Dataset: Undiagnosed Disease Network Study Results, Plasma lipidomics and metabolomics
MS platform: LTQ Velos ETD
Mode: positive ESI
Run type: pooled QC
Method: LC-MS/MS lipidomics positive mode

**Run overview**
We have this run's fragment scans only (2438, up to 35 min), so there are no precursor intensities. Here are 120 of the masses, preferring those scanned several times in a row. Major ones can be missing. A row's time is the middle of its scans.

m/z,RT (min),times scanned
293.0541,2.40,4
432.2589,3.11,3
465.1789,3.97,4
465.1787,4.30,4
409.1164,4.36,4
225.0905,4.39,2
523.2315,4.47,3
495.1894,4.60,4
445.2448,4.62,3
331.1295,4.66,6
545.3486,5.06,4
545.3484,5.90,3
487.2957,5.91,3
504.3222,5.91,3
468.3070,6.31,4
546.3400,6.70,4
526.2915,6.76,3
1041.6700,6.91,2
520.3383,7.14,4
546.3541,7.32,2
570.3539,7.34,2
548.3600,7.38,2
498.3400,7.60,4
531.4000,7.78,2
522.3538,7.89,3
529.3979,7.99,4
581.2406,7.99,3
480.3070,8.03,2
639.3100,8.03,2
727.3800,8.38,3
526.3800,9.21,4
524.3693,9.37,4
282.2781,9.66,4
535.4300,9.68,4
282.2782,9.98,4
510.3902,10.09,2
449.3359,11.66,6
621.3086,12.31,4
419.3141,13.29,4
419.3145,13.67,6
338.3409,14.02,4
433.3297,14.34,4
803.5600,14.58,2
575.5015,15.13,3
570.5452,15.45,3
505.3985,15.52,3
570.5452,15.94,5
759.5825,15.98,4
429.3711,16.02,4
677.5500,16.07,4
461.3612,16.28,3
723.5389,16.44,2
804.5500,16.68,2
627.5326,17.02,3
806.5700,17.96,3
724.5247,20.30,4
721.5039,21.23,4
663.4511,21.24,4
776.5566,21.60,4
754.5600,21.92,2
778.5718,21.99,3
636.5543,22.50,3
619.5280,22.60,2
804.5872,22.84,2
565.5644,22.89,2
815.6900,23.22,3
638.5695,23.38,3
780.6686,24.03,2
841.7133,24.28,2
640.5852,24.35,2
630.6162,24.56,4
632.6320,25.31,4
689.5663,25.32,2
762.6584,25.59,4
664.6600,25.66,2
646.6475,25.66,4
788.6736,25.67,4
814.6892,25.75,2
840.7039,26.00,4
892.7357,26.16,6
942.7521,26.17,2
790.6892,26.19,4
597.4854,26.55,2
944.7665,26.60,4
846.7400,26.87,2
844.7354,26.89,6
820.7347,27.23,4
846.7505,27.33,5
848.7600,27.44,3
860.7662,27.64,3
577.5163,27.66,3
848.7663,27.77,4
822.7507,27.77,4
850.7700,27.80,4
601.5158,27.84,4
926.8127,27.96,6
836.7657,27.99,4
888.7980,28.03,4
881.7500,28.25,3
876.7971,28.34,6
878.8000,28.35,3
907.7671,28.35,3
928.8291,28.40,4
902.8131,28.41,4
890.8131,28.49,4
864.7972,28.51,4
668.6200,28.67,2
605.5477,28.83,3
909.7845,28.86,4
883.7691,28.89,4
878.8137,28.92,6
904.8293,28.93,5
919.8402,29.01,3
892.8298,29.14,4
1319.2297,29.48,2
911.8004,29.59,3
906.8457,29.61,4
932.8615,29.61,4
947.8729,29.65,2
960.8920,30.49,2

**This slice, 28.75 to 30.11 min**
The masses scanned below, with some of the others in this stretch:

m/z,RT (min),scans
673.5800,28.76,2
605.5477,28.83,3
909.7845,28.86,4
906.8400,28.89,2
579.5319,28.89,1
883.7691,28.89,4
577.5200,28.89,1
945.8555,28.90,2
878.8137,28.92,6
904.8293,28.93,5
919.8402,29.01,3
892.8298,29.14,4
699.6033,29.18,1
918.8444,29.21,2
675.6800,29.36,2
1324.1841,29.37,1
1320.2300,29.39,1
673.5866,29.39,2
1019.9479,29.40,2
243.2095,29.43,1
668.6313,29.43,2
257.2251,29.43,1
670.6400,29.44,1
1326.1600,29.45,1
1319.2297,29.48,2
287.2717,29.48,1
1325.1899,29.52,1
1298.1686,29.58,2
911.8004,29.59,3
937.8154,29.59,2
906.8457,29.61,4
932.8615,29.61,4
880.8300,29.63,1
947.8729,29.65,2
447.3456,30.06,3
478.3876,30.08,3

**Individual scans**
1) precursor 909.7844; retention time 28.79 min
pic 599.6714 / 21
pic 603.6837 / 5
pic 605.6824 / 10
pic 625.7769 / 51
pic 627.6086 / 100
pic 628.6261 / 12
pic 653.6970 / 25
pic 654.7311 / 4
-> Ion formula C57H106NaO6+; adduct and structure open. This scan alone may not settle the call.

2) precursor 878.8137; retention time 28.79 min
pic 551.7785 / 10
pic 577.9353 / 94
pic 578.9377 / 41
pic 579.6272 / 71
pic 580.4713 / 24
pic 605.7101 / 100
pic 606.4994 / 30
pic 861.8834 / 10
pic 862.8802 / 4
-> Best ion formula, uncertain: C55H108NO6+. This scan alone may not settle the call.

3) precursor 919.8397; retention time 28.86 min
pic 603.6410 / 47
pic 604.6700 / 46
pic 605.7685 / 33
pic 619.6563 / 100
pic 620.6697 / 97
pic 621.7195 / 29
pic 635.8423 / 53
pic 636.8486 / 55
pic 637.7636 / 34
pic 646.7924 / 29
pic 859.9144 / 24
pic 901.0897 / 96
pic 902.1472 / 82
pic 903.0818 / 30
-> Best ion formula, uncertain: C57H111N2O6+. This ion alone may not settle the call.

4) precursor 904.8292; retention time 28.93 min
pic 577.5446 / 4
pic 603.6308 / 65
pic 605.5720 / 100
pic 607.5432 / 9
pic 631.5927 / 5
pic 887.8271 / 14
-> Best ion formula, uncertain: C57H110NO6+.
Peak assignments:
887.8271: C57H109NO5+•

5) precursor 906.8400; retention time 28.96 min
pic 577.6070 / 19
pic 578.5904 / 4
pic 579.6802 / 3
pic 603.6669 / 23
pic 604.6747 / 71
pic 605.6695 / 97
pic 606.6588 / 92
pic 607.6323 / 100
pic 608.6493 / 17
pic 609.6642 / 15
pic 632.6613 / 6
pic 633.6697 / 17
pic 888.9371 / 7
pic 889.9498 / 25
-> Best ion formula, uncertain: C57H110NO6+. The selected precursor is its M+2 isotope peak.

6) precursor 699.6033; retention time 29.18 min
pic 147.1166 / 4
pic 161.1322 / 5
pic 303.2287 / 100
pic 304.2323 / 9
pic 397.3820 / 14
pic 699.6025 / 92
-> [M+Na]+ of C47H80O2; probably SE 29:1/18:2, CCCCCC=CCC=CCCCCCCCC(=O)OC1CCC2(C)C(=CCC3C2CCC2(C)C(C(C)CCC(CC)C(C)C)CCC32)C1 or a near isomer. Likely class: Steroids and steroid derivatives.
Peak assignments:
147.1166: C11H15+
161.1322: C12H17+
303.2287: C18H32NaO2+
397.3820: C29H49+
699.6025: precursor

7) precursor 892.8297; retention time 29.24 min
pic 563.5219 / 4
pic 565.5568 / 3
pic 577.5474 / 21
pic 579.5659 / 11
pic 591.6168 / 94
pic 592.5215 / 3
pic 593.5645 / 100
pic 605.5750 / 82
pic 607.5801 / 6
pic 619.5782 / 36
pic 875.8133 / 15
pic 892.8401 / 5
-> Best ion formula, uncertain: C56H110NO6+. This scan alone may not settle the call.

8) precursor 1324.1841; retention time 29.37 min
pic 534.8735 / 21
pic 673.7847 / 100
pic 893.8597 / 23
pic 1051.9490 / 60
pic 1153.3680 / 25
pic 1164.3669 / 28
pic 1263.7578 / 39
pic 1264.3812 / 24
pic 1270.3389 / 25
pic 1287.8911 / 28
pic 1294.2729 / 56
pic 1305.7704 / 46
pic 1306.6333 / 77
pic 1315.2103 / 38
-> Best ion formula, uncertain: C90H156NaO4+. This ion alone may not settle the call.

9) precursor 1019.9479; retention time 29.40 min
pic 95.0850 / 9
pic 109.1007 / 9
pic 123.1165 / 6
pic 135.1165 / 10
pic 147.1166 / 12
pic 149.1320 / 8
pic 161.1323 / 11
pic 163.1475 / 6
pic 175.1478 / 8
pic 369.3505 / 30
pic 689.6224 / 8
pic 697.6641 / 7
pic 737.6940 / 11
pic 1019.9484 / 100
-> Tentatively CC(C)CCCC(C)C1CCC2C3CC=C4CC(CCCCCCCCC=CCCCCCCCC(=O)OC5CCC6(C)C(=CCC7C6CCC6(C)C(C(C)CCCC(C)C)CCC76)C5)CCC4(C)C3CCC12C or a related isomer (C72H122O2, [M+H]+). Likely class: Steroids and steroid derivatives.
Peak assignments:
95.0850: C7H11+
109.1007: C8H13+
123.1165: C9H15+
135.1165: C10H15+
147.1166: C11H15+
149.1320: C11H17+
161.1323: C12H17+
163.1475: C12H19+
175.1478: C13H19+
369.3505: C27H45+
689.6224: C48H81O2+
697.6641: C51H85+
737.6940: C54H89+
1019.9484: precursor
Candidates for C72H122O2 [M+H]+, with the chance of each:
CC(C)CCCC(C)C1CCC2C3CC=C4CC(CCCCCCCCC=CCCCCCCCC(=O)OC5CCC6(C)C(=CCC7C6CCC6(C)C(C(C)CCCC(C)C)CCC76)C5)CCC4(C)C3CCC12C: 40%
other: 60%

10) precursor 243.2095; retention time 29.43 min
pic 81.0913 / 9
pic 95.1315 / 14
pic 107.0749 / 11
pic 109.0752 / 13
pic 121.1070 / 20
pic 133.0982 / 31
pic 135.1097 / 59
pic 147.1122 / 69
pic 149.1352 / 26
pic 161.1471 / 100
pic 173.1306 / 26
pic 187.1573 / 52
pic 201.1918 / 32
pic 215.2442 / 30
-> Not annotated.

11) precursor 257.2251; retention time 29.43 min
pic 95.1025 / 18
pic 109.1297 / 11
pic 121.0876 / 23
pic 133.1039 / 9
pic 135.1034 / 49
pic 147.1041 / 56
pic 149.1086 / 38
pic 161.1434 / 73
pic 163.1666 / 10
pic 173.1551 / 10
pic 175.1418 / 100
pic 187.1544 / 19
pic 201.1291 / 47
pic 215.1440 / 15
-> Ion formula C19H29+; adduct and structure open. This scan alone may not settle the call. Some main peaks are unassigned, so the spectrum may be mixed.

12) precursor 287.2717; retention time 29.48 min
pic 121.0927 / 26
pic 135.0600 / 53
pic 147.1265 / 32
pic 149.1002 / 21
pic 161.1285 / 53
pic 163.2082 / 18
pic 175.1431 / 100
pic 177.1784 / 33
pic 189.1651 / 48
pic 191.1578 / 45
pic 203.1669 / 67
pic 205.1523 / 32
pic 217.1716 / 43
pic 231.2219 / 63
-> Best ion formula, uncertain: C21H35+. This scan alone may not settle the call. Some main peaks are unassigned, so the spectrum may be mixed.

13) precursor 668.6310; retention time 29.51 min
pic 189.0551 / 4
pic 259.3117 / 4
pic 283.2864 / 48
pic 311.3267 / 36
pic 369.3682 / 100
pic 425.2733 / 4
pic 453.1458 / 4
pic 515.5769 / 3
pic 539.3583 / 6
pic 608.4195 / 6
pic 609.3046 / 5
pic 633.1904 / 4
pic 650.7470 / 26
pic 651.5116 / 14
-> Ion formula C45H82NO2+; adduct and structure open. This scan alone may not settle the call. Some main peaks are unassigned, so the spectrum may be mixed.

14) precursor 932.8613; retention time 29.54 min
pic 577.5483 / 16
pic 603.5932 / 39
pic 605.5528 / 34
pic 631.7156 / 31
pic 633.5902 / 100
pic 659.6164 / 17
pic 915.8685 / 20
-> Ion formula C59H114NO6+; adduct and structure open.

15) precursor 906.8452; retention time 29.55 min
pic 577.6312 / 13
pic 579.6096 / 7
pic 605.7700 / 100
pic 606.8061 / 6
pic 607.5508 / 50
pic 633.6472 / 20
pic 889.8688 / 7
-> Best ion formula, uncertain: C57H112NO6+.

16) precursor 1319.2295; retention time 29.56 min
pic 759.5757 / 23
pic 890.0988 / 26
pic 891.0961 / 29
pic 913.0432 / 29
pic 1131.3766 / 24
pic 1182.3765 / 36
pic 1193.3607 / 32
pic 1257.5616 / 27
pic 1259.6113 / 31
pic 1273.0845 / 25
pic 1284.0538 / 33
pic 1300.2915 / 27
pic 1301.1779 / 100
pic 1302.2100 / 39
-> Best ion formula, uncertain: C90H160NO4+. This ion alone may not settle the call.

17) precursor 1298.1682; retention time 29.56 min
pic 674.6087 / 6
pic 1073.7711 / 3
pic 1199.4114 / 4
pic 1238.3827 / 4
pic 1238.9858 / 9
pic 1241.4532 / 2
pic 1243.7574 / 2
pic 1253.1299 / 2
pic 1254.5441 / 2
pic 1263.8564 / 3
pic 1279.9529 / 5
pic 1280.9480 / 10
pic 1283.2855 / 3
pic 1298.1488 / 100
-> Best ion formula, uncertain: C90H153O4+. This ion alone may not settle the call.

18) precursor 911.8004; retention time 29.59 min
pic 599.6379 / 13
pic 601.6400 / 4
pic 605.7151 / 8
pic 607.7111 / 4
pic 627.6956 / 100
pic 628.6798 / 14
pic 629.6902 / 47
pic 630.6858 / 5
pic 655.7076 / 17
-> Ion formula C57H108NaO6+; adduct and structure open. This scan alone may not settle the call.

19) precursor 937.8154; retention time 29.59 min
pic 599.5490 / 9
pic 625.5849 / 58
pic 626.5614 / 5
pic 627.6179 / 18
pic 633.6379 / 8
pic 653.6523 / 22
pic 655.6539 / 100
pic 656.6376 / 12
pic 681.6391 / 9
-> Ion formula C59H110NaO6+; adduct and structure open. This scan alone may not settle the call.

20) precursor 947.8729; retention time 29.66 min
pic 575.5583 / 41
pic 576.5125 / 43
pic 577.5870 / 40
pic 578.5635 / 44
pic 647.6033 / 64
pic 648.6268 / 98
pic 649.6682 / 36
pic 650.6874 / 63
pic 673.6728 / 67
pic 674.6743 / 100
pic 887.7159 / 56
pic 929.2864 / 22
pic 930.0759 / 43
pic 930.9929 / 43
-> Best ion formula, uncertain: C59H115N2O6+. This ion alone may not settle the call.

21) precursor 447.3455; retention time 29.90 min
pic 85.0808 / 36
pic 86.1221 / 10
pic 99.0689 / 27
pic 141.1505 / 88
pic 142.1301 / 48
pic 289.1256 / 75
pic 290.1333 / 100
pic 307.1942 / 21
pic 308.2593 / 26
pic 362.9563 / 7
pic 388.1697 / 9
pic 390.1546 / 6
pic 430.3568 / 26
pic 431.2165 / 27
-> Best ion formula, uncertain: C28H47O4+. This scan alone may not settle the call. Some main peaks are unassigned, so the spectrum may be mixed.

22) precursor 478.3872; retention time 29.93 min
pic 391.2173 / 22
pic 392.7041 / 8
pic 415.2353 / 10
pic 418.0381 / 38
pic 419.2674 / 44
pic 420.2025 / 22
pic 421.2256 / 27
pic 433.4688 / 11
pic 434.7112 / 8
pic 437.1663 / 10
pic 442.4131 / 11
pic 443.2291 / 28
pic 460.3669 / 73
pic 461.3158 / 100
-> Best ion formula, uncertain: C29H52NO4+. This scan alone may not settle the call.

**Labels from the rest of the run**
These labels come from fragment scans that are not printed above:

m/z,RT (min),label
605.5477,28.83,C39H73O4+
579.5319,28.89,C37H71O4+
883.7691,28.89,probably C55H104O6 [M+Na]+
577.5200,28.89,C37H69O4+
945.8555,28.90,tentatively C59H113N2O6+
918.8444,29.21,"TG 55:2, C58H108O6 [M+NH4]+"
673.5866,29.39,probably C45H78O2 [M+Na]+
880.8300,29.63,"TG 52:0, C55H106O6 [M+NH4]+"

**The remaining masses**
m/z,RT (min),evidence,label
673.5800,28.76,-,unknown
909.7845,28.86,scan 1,probably C57H106NaO6+
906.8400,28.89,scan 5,perhaps an isotope peak of C57H110NO6+
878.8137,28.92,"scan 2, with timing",probably [M+NH4]+ of the molecule that gives 883.7691 (C55H104O6)
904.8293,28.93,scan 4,tentatively C57H110NO6+
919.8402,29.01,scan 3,tentatively C57H111N2O6+
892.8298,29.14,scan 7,tentatively C56H110NO6+
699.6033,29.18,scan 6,"likely SE 29:1/18:2 or an isomer, C47H80O2 [M+Na]+"
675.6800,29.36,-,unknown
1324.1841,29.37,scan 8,tentatively C90H156NaO4+
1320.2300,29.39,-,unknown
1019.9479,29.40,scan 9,"tentatively CC(C)CCCC(C)C1CCC2C3CC=C4CC(CCCCCCCCC=CCCCCCCCC(=O)OC5CCC6(C)C(=CCC7C6CCC6(C)C(C(C)CCCC(C)C)CCC76)C5)CCC4(C)C3CCC12C or an isomer, C72H122O2 [M+H]+"
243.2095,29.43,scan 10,unknown
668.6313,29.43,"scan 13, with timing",probably [M+NH4]+ of the molecule that gives 673.5866 (C45H78O2)
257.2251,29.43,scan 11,probably C19H29+ (the spectrum may be mixed)
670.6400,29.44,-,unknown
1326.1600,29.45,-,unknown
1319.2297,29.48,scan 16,tentatively C90H160NO4+
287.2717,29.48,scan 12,tentatively C21H35+ (the spectrum may be mixed)
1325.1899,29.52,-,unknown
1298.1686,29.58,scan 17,tentatively C90H153O4+
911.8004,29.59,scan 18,probably C57H108NaO6+
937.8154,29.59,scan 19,probably C59H110NaO6+
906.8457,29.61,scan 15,tentatively C57H112NO6+
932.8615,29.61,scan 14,probably C59H114NO6+
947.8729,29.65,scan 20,tentatively C59H115N2O6+
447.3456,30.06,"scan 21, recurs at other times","tentatively C28H47O4+ (the spectrum may be mixed) (perhaps background, or a peak's tail)"
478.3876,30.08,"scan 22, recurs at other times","tentatively C29H52NO4+ (perhaps background, or a peak's tail)"

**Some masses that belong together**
- At 28.89 min, 2 masses probably come from one molecule, C55H104O6: 883.7691 [M+Na]+ and 878.8137 [M+NH4]+.
- At 29.39 min, 2 masses probably come from one molecule, C45H78O2: 673.5866 [M+Na]+ and 668.6313 [M+NH4]+.